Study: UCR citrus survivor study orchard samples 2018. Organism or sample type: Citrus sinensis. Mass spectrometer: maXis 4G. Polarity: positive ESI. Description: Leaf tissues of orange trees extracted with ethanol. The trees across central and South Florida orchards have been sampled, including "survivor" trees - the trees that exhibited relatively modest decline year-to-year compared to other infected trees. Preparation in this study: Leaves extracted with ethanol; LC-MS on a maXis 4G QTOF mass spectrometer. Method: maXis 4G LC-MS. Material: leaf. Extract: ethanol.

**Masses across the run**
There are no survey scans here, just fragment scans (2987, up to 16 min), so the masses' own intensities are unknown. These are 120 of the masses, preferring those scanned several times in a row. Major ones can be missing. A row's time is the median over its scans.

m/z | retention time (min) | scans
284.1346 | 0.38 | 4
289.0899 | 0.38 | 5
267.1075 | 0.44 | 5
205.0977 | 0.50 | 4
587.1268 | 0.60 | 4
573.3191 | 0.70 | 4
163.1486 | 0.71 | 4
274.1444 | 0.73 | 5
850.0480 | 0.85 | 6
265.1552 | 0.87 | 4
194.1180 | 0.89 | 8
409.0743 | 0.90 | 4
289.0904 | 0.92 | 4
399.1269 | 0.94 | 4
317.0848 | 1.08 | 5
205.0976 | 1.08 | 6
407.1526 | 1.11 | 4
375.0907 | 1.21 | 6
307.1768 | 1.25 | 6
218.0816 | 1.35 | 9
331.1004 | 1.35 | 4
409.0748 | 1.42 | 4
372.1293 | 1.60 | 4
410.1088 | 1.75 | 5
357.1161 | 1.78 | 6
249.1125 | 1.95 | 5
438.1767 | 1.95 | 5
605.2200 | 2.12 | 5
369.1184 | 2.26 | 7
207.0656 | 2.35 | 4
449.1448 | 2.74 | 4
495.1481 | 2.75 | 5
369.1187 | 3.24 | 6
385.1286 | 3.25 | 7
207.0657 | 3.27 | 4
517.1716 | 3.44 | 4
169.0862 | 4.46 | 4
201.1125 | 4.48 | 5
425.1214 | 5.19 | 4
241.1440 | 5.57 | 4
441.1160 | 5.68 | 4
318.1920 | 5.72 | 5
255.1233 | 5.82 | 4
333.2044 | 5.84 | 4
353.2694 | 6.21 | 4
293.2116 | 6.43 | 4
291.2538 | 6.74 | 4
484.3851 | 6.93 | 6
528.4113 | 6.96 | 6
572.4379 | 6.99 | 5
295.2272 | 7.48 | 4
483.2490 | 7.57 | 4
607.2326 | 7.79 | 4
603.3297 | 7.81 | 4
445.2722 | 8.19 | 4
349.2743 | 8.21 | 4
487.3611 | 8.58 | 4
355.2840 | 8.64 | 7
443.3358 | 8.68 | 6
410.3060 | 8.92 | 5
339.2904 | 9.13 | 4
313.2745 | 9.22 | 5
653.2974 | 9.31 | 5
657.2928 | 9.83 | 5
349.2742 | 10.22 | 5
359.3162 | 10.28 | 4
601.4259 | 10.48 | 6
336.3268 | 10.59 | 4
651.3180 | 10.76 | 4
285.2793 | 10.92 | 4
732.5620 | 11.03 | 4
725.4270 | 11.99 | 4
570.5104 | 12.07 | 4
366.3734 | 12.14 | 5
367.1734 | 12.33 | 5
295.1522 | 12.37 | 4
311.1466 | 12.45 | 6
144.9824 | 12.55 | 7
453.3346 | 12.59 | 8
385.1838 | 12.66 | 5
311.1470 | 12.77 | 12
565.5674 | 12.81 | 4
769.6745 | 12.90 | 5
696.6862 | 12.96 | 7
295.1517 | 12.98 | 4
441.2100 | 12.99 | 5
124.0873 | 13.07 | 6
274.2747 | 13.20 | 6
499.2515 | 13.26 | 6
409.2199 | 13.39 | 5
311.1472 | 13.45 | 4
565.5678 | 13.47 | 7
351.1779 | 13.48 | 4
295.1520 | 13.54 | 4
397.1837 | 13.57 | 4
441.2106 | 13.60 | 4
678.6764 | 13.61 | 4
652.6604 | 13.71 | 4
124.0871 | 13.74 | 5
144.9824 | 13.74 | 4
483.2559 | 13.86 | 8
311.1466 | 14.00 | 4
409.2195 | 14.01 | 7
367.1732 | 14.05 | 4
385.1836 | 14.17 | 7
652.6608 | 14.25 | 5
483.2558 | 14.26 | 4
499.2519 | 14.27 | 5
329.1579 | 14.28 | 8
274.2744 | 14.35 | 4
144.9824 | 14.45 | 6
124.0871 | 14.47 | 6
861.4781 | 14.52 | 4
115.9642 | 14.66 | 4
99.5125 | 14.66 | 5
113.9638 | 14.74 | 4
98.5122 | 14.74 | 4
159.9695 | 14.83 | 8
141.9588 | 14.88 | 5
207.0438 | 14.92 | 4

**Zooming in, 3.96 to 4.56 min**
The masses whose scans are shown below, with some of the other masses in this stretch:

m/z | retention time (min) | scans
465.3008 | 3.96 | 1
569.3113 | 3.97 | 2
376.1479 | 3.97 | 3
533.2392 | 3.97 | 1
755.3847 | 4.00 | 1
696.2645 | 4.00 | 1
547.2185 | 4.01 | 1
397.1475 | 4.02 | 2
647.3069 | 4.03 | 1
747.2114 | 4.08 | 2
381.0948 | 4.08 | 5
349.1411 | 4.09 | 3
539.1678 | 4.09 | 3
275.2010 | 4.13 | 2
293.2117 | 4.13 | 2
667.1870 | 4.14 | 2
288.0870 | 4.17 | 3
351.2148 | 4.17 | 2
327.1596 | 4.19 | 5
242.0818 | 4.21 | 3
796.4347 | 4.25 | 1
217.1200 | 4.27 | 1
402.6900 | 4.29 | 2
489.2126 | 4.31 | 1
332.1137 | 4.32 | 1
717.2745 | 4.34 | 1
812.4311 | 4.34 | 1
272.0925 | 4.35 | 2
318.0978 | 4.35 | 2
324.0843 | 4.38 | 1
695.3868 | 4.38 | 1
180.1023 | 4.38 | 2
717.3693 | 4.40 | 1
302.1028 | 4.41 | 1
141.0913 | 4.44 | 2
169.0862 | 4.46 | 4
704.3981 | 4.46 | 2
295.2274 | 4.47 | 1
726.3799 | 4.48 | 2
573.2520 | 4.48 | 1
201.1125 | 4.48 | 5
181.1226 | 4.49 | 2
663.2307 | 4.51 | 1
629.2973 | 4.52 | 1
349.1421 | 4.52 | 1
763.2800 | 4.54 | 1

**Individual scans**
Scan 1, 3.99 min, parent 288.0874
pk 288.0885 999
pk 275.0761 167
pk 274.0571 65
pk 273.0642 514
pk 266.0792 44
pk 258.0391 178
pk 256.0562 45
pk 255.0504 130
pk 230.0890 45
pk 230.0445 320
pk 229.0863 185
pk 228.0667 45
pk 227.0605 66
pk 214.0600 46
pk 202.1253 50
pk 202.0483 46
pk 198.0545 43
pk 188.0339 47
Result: Ion C15H14NO5+, likely [M+H]+ of C15H13NO5; structure open. Estimated probability 0.91.
Candidates for C15H13NO5 [M+H]+, with the chance of each:
Citrusinine II, COc1c(O)cc(O)c2c(=O)c3cccc(O)c3n(C)c12, p=24%
COc1c(O)cc(OC)c2c(=O)c3cccc(O)c3[nH]c12 (in silico), p=5%
not listed, p=71%
Peak assignments:
188.0339: C10H6NO3+
198.0545: C12H8NO2+
228.0667: C13H10NO3+
229.0863: C14H13O3+
230.0445: C12H8NO4+
258.0391: C13H8NO5+
273.0642: C14H11NO5+•
288.0885: C15H14NO5+ precursor

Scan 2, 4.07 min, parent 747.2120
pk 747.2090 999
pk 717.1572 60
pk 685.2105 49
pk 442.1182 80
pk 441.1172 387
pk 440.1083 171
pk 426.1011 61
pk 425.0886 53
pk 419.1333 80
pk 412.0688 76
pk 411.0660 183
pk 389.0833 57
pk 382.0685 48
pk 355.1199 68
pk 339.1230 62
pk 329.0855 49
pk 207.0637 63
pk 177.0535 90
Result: Ion C33H40NaO18+, likely [M+Na]+ of C33H40O18; structure open. Estimated probability 0.98.
Candidates for C33H40O18 [M+Na]+, with the chance of each:
COc1ccc(-c2oc3c(OC)c(OC)c(OC)c(OC)c3c(=O)c2OC2OC(COC(=O)CC(C)(O)CC(=O)O)C(O)C(O)C2O)cc1OC, p=42%
Natsudaidain 3-(4-O-3-hydroxy-3-methylglutaroylglucoside), COc1ccc(-c2oc3c(OC)c(OC)c(OC)c(OC)c3c(=O)c2OC2OC(CO)C(OC(=O)CC(C)(O)CC(=O)O)C(O)C2O)cc1OC, p=36%
not listed, p=22%
Peak assignments:
207.0637: C9H12NaO4+
329.0855: C12H18NaO9+
339.1230: C20H19O5+
382.0685: C20H14O8+•
419.1333: C21H23O9+
426.1011: C15H22O14+•
440.1083: C21H21NaO9+•
685.2105: C32H38NaO15+
747.2090: C33H40NaO18+ precursor

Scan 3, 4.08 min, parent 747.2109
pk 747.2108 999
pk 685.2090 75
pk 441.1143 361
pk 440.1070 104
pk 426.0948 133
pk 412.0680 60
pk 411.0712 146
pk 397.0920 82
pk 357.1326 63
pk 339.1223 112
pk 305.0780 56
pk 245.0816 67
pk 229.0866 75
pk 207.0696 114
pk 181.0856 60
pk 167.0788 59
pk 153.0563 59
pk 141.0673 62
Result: Ion C33H40NaO18+, likely [M+Na]+ of C33H40O18; structure open. Estimated probability 0.95.
Candidates for C33H40O18 [M+Na]+, with the chance of each:
COc1ccc(-c2oc3c(OC)c(OC)c(OC)c(OC)c3c(=O)c2OC2OC(COC(=O)CC(C)(O)CC(=O)O)C(O)C(O)C2O)cc1OC, p=42%
Natsudaidain 3-(4-O-3-hydroxy-3-methylglutaroylglucoside), COc1ccc(-c2oc3c(OC)c(OC)c(OC)c(OC)c3c(=O)c2OC2OC(CO)C(OC(=O)CC(C)(O)CC(=O)O)C(O)C2O)cc1OC, p=34%
not listed, p=24%
Peak assignments:
181.0856: C10H13O3+
229.0866: C14H13O3+
245.0816: C14H13O4+
305.0780: C17H14NaO4+
339.1223: C20H19O5+
357.1326: C20H21O6+
397.0920: C21H17O8+
411.0712: C21H15O9+
426.0948: C22H18O9+•
440.1070: C21H21NaO9+•
685.2090: C32H38NaO15+
747.2108: C33H40NaO18+ precursor

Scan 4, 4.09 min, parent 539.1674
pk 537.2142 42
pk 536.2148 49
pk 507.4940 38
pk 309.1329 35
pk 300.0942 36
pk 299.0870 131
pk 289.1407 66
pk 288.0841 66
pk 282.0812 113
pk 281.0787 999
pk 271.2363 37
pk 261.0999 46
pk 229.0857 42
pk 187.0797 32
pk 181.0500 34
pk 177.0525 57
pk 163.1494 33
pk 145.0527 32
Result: The ion is C30H28NaO8+. This scan alone may not settle the call. Estimated probability 0.94.
Peak assignments:
177.0525: C8H10NaO3+
229.0857: C14H13O3+
281.0787: C15H14NaO4+

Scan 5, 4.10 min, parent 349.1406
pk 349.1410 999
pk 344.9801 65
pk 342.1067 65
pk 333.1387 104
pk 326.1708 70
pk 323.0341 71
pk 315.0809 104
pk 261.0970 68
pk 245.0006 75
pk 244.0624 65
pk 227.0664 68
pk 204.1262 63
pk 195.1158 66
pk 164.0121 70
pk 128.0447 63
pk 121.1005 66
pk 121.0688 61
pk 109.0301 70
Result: Best ion formula, uncertain: C20H22NaO4+. Another ion of the same compound would help confirm this.

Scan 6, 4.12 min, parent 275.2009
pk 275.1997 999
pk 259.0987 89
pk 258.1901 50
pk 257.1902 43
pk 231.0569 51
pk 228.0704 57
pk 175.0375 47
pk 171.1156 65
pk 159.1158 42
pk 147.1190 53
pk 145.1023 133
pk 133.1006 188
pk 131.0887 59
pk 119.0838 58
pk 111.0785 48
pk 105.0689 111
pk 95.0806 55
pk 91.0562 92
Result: The ion is C18H27O2+.

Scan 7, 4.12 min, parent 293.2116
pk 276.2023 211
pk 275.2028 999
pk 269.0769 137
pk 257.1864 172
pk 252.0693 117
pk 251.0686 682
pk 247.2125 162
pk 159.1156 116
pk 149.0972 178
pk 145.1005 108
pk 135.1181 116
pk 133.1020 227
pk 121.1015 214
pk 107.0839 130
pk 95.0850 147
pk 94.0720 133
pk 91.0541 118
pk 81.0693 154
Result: The ion is C18H29O3+.

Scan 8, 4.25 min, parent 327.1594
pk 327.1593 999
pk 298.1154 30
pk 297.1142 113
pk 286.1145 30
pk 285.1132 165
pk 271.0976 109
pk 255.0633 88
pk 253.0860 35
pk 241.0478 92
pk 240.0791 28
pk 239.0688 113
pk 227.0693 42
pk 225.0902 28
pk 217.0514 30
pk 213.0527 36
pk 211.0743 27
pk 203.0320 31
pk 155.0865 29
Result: The ion is C20H23O4+. This scan alone may not settle the call.

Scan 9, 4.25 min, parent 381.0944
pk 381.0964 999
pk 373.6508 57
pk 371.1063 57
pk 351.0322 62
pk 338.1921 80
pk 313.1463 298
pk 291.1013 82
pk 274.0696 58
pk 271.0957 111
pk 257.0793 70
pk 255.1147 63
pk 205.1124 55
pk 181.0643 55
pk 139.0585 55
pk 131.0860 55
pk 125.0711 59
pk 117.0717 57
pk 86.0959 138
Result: Small ions: 131.0860 C10H11+, 125.0711 C6H9N2O+.

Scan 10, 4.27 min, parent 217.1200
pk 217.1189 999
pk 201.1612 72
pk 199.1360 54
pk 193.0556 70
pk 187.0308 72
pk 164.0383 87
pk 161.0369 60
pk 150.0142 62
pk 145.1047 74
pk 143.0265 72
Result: The ion is C12H18NaO2+. Another ion of the same compound would help confirm this.

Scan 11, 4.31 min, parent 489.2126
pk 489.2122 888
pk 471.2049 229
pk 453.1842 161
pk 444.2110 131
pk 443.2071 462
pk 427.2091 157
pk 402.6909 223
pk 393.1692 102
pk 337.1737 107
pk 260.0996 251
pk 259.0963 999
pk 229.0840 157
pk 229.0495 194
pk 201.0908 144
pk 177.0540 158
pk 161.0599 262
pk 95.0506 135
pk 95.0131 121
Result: Ion C26H33O9+, likely [M+H]+ of C26H32O9; structure open. Estimated probability 0.76.
Candidates for C26H32O9 [M+H]+, with the chance of each:
isolimonoic acid, CC1(C)OCC2(C(O)CC(=O)O)C1CC(=O)C1(C)C2CCC2(C)C(c3ccoc3)OC(=O)C3OC321, p=10%
Limonoate A-ring-lactone, CC1(C)OC2CC(=O)OCC23C1CC(=O)C1(C)C3CCC(C)(C(O)c2ccoc2)C12OC2C(=O)O, p=7%
Ichangin, CC(C)(O)C1CC(=O)C2(C)C(CCC3(C)C(c4ccoc4)OC(=O)C4OC432)C12COC(=O)CC2O, p=5%
CC1(C)OC(=O)CC(O)C2(C)C1CC(=O)C1(C)C2C(O)CC2(C)C(c3ccoc3)OC(=O)C3OC321, p=5%
not listed, p=73%
Peak assignments:
95.0131: C5H3O2+
161.0599: C10H9O2+
177.0540: C10H9O3+
201.0908: C13H13O2+
229.0495: C13H9O4+
259.0963: C15H15O4+
393.1692: C24H25O5+
443.2071: C25H31O7+

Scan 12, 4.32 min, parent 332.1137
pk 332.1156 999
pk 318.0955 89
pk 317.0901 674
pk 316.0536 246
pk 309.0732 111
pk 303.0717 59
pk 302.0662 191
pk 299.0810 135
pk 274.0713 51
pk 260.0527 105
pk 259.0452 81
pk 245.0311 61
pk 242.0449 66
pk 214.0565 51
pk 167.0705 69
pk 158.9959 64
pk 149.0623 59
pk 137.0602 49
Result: Small ions: 167.0705 C9H11O3+, 137.0602 C8H9O2+.

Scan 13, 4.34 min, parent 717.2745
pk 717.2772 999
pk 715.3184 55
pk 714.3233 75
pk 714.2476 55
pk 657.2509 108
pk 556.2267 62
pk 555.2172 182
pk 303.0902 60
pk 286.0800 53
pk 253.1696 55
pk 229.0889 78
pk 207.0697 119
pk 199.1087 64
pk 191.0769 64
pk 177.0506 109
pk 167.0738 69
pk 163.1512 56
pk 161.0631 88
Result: Best ion formula, uncertain: C34H46NaO15+. This scan alone may not settle the call.

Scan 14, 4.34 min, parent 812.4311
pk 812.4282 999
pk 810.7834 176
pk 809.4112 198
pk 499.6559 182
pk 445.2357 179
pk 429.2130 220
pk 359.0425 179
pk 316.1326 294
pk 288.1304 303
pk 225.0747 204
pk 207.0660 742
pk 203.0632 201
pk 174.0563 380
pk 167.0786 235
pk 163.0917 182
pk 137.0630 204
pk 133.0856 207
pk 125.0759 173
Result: Small ions: 133.0856 C6H13O3+. Often a marker: 133.0856 (polyethylene glycol unit); isomers are possible.

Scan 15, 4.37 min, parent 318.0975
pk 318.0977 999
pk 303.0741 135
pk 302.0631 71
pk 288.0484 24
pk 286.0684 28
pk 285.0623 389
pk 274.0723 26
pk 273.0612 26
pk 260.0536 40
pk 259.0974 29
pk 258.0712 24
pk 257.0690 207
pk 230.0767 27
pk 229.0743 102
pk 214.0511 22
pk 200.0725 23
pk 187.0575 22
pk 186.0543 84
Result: Ion C16H16NO6+, likely [M+H]+ of C16H15NO6; structure open. Estimated probability 0.97.
Peak assignments:
186.0543: C11H8NO2+
214.0511: C12H8NO3+
229.0743: C13H11NO3+•
257.0690: C14H11NO4+•
259.0974: C15H15O4+
274.0723: C14H12NO5+
303.0741: C15H13NO6+•
318.0977: C16H16NO6+ precursor

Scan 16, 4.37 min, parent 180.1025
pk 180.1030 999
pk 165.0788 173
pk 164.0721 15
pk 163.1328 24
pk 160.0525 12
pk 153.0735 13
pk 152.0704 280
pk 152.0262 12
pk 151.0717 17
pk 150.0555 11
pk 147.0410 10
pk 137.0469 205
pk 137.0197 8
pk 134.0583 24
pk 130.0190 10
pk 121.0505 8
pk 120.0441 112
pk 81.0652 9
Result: [M+H]+ of C10H13NO2; best candidate, uncertain: ethyl 4-(methylamino)benzoate, CCOC(=O)c1ccc(NC)cc1. Estimated probability 0.52.
Candidates for C10H13NO2 [M+H]+, with the chance of each:
ethyl 4-(methylamino)benzoate, CCOC(=O)c1ccc(NC)cc1, p=52%
not listed, p=48%
Peak assignments:
120.0441: C7H6NO+
137.0469: C7H7NO2+•
152.0704: C8H10NO2+
165.0788: C9H11NO2+•
180.1030: C10H14NO2+ precursor

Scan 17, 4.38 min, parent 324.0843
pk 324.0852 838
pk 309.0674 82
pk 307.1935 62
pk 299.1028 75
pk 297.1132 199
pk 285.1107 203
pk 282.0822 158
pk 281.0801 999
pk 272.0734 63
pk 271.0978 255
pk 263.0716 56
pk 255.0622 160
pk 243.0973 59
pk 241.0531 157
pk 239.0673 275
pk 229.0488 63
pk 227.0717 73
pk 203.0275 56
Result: Best ion formula, uncertain: C16H15NNaO5+. This scan alone may not settle the call.

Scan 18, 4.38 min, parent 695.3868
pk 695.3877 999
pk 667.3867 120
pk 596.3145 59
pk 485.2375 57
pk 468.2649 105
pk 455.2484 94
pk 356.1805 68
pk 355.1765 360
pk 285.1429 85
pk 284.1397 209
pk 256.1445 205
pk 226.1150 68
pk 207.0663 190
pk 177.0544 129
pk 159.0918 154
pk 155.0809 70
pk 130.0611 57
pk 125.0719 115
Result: Small ions: 159.0918 C10H11N2+. Often a marker: 159.0918 (tryptophan immonium); isomers are possible.

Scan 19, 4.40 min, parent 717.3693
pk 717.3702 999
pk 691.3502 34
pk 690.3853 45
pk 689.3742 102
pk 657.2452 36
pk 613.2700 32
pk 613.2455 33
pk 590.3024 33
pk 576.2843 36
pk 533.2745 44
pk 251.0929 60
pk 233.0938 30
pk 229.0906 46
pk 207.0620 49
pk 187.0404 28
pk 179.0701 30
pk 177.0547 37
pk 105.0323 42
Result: Precursor loses CO to 689.3742.

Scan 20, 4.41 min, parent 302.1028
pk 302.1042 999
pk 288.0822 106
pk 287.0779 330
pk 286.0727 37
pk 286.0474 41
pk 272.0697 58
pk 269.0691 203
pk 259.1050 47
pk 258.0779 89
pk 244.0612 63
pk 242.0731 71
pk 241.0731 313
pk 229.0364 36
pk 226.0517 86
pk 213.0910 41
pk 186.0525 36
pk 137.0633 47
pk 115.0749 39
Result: The ion is C16H16NO5+.

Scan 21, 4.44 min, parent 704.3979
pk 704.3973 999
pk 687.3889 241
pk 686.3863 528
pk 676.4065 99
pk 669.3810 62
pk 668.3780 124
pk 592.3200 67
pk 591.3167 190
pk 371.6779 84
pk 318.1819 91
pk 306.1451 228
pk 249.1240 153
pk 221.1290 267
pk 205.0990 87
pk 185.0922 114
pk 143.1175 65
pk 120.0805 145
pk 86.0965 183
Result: Ion C34H54N7O9+, likely [M+H]+ of C34H53N7O9; structure open. Estimated probability 0.88. Likely class: Carboxylic acids and derivatives.
Peak assignments:
86.0965: C5H12N+
120.0805: C8H10N+
143.1175: C7H15N2O+
185.0922: C8H13N2O3+
221.1290: C12H17N2O2+
249.1240: C13H17N2O3+
306.1451: C15H20N3O4+
318.1819: C17H24N3O3+
668.3780: C34H50N7O7+
686.3863: C34H52N7O8+
704.3973: C34H54N7O9+ precursor

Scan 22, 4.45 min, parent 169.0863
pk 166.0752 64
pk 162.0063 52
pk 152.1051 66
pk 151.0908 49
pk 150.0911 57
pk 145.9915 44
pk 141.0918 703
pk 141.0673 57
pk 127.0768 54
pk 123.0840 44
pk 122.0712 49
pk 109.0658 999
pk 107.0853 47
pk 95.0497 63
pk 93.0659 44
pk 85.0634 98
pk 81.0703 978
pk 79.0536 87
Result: The ion is C9H13O3+. This scan alone may not settle the call. Estimated probability 0.98.
Peak assignments:
79.0536: C6H7+
81.0703: C6H9+
95.0497: C6H7O+
107.0853: C8H11+
109.0658: C7H9O+
141.0918: C8H13O2+

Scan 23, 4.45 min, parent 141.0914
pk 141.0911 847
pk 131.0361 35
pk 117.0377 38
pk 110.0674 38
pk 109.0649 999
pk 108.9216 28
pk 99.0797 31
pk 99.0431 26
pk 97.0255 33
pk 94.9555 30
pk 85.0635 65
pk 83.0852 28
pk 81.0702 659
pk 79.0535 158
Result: Ion C8H13O2+, likely [M+H]+ of C8H12O2; structure open. This scan alone may not settle the call. Estimated probability 0.79.
Candidates for C8H12O2 [M+H]+, with the chance of each:
2-methoxy-3,4-dimethylcyclopent-2-en-1-one, COC1=C(C)C(C)CC1=O, p=7%
methyl 3-methylcyclopentene-1-carboxylate, COC(=O)C1=CC(C)CC1, p=5%
methyl (2E,5E)-hepta-2,5-dienoate, CC=CCC=CC(=O)OC, p=5%
6-methoxyhepta-2,4,6-trien-3-ol, C=C(C=CC(O)=CC)OC, p=4%
not listed, p=79%
Peak assignments:
79.0535: C6H7+
81.0702: C6H9+
109.0649: C7H9O+
141.0911: C8H13O2+ precursor

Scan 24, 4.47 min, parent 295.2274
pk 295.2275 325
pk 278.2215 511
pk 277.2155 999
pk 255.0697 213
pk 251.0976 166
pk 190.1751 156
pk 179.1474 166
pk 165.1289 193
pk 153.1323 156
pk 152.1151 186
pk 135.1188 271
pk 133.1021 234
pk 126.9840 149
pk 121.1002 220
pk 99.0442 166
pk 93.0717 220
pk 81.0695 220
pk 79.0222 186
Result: The ion is C18H31O3+. Some main peaks are unassigned, so the spectrum may be mixed.

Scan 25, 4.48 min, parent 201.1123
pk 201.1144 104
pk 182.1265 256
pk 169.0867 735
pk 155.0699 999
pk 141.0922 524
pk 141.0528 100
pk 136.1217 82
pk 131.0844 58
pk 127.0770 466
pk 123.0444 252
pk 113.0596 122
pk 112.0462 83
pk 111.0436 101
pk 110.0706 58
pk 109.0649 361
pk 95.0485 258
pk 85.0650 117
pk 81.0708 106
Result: Ion C10H17O4+, likely [M+H]+ of C10H16O4; structure open. Estimated probability 0.83.
Peak assignments:
81.0708: C6H9+
85.0650: C5H9O+
95.0485: C6H7O+
109.0649: C7H9O+
111.0436: C6H7O2+
113.0596: C6H9O2+
123.0444: C7H7O2+
155.0699: C8H11O3+
169.0867: C9H13O3+
201.1144: C10H17O4+ precursor

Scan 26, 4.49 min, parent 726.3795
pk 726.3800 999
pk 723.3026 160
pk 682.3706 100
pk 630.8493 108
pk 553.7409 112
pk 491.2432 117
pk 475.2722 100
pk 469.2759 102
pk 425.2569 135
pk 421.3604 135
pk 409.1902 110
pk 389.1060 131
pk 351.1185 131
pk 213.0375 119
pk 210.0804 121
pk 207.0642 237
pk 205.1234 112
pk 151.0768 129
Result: Elutes with scan 21, and the two masses fit one molecule, C34H53N7O9, as [M+H]+ there and [M+Na]+ here. The ion is then C34H53N7NaO9+.
Peak assignments:
205.1234: C13H17O2+
207.0642: C10H8N4Na+
409.1902: C13H30N4NaO9+
425.2569: C27H34N2NaO+
726.3800: C34H53N7NaO9+ precursor

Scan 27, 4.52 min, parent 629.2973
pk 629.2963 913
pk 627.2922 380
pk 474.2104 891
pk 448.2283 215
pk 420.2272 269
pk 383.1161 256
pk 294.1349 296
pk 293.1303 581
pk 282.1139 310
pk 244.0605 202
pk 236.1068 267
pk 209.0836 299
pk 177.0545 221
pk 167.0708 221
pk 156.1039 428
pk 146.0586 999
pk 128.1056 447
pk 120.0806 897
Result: Small ions: 167.0708 C9H11O3+, 120.0806 C8H10N+. Often a marker: 120.0806 (phenylalanine immonium); isomers are possible.

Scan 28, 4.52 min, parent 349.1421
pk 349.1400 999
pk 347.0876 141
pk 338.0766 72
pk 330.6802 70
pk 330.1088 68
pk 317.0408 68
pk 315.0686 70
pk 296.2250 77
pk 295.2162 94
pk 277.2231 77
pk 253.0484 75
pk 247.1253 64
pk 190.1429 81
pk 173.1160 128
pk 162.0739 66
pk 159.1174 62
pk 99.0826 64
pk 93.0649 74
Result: Best ion formula, uncertain: C20H22NaO4+. Another ion of the same compound would help confirm this.

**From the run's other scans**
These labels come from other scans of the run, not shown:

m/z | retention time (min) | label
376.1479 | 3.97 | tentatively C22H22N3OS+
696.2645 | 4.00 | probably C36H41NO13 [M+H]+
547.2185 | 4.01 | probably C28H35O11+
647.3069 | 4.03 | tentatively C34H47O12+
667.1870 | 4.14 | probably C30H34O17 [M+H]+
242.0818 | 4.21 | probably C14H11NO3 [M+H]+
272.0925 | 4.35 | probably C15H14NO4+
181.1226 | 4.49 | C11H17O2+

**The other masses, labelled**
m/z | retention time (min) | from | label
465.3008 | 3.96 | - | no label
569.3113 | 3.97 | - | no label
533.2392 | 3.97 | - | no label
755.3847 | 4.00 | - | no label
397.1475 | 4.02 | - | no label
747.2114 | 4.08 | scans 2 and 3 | probably C33H40O18 [M+Na]+
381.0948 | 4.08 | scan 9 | no label
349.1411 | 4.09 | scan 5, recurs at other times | tentatively C20H22NaO4+ (perhaps background, or a peak's tail)
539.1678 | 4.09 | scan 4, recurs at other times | probably C30H28NaO8+ (perhaps background, or a peak's tail)
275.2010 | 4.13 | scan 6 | probably C18H27O2+
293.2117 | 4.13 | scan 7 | probably C18H29O3+
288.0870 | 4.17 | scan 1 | probably C15H13NO5 [M+H]+
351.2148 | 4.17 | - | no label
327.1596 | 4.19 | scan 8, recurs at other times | probably C20H23O4+ (perhaps background, or a peak's tail)
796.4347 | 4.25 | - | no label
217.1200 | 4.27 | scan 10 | probably C12H18NaO2+
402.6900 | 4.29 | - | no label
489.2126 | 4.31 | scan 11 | probably C26H32O9 [M+H]+
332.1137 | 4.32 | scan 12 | no label
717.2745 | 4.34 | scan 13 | tentatively C34H46NaO15+
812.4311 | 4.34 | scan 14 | no label
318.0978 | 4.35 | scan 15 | probably C16H15NO6 [M+H]+
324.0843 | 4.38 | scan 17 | tentatively C16H15NNaO5+
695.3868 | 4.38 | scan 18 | no label
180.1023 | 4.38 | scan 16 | tentatively ethyl 4-(methylamino)benzoate, C10H13NO2 [M+H]+
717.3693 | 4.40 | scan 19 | no label
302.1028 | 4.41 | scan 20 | probably C16H16NO5+
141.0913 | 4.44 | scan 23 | probably C8H12O2 [M+H]+
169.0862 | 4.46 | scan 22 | probably C9H13O3+
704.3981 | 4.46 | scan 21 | probably C34H53N7O9 [M+H]+
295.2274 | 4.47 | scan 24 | probably C18H31O3+ (the spectrum may be mixed)
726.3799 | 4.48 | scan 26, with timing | probably [M+Na]+ of the molecule that gives 704.3981 (C34H53N7O9)
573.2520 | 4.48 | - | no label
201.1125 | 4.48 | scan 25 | probably C10H16O4 [M+H]+
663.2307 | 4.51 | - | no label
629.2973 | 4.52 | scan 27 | no label
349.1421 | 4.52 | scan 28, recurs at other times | tentatively C20H22NaO4+ (perhaps background, or a peak's tail)
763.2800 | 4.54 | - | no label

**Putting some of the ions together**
- At 4.46 min, 2 masses probably come from one molecule, C34H53N7O9: 704.3981 [M+H]+ and 726.3799 [M+Na]+.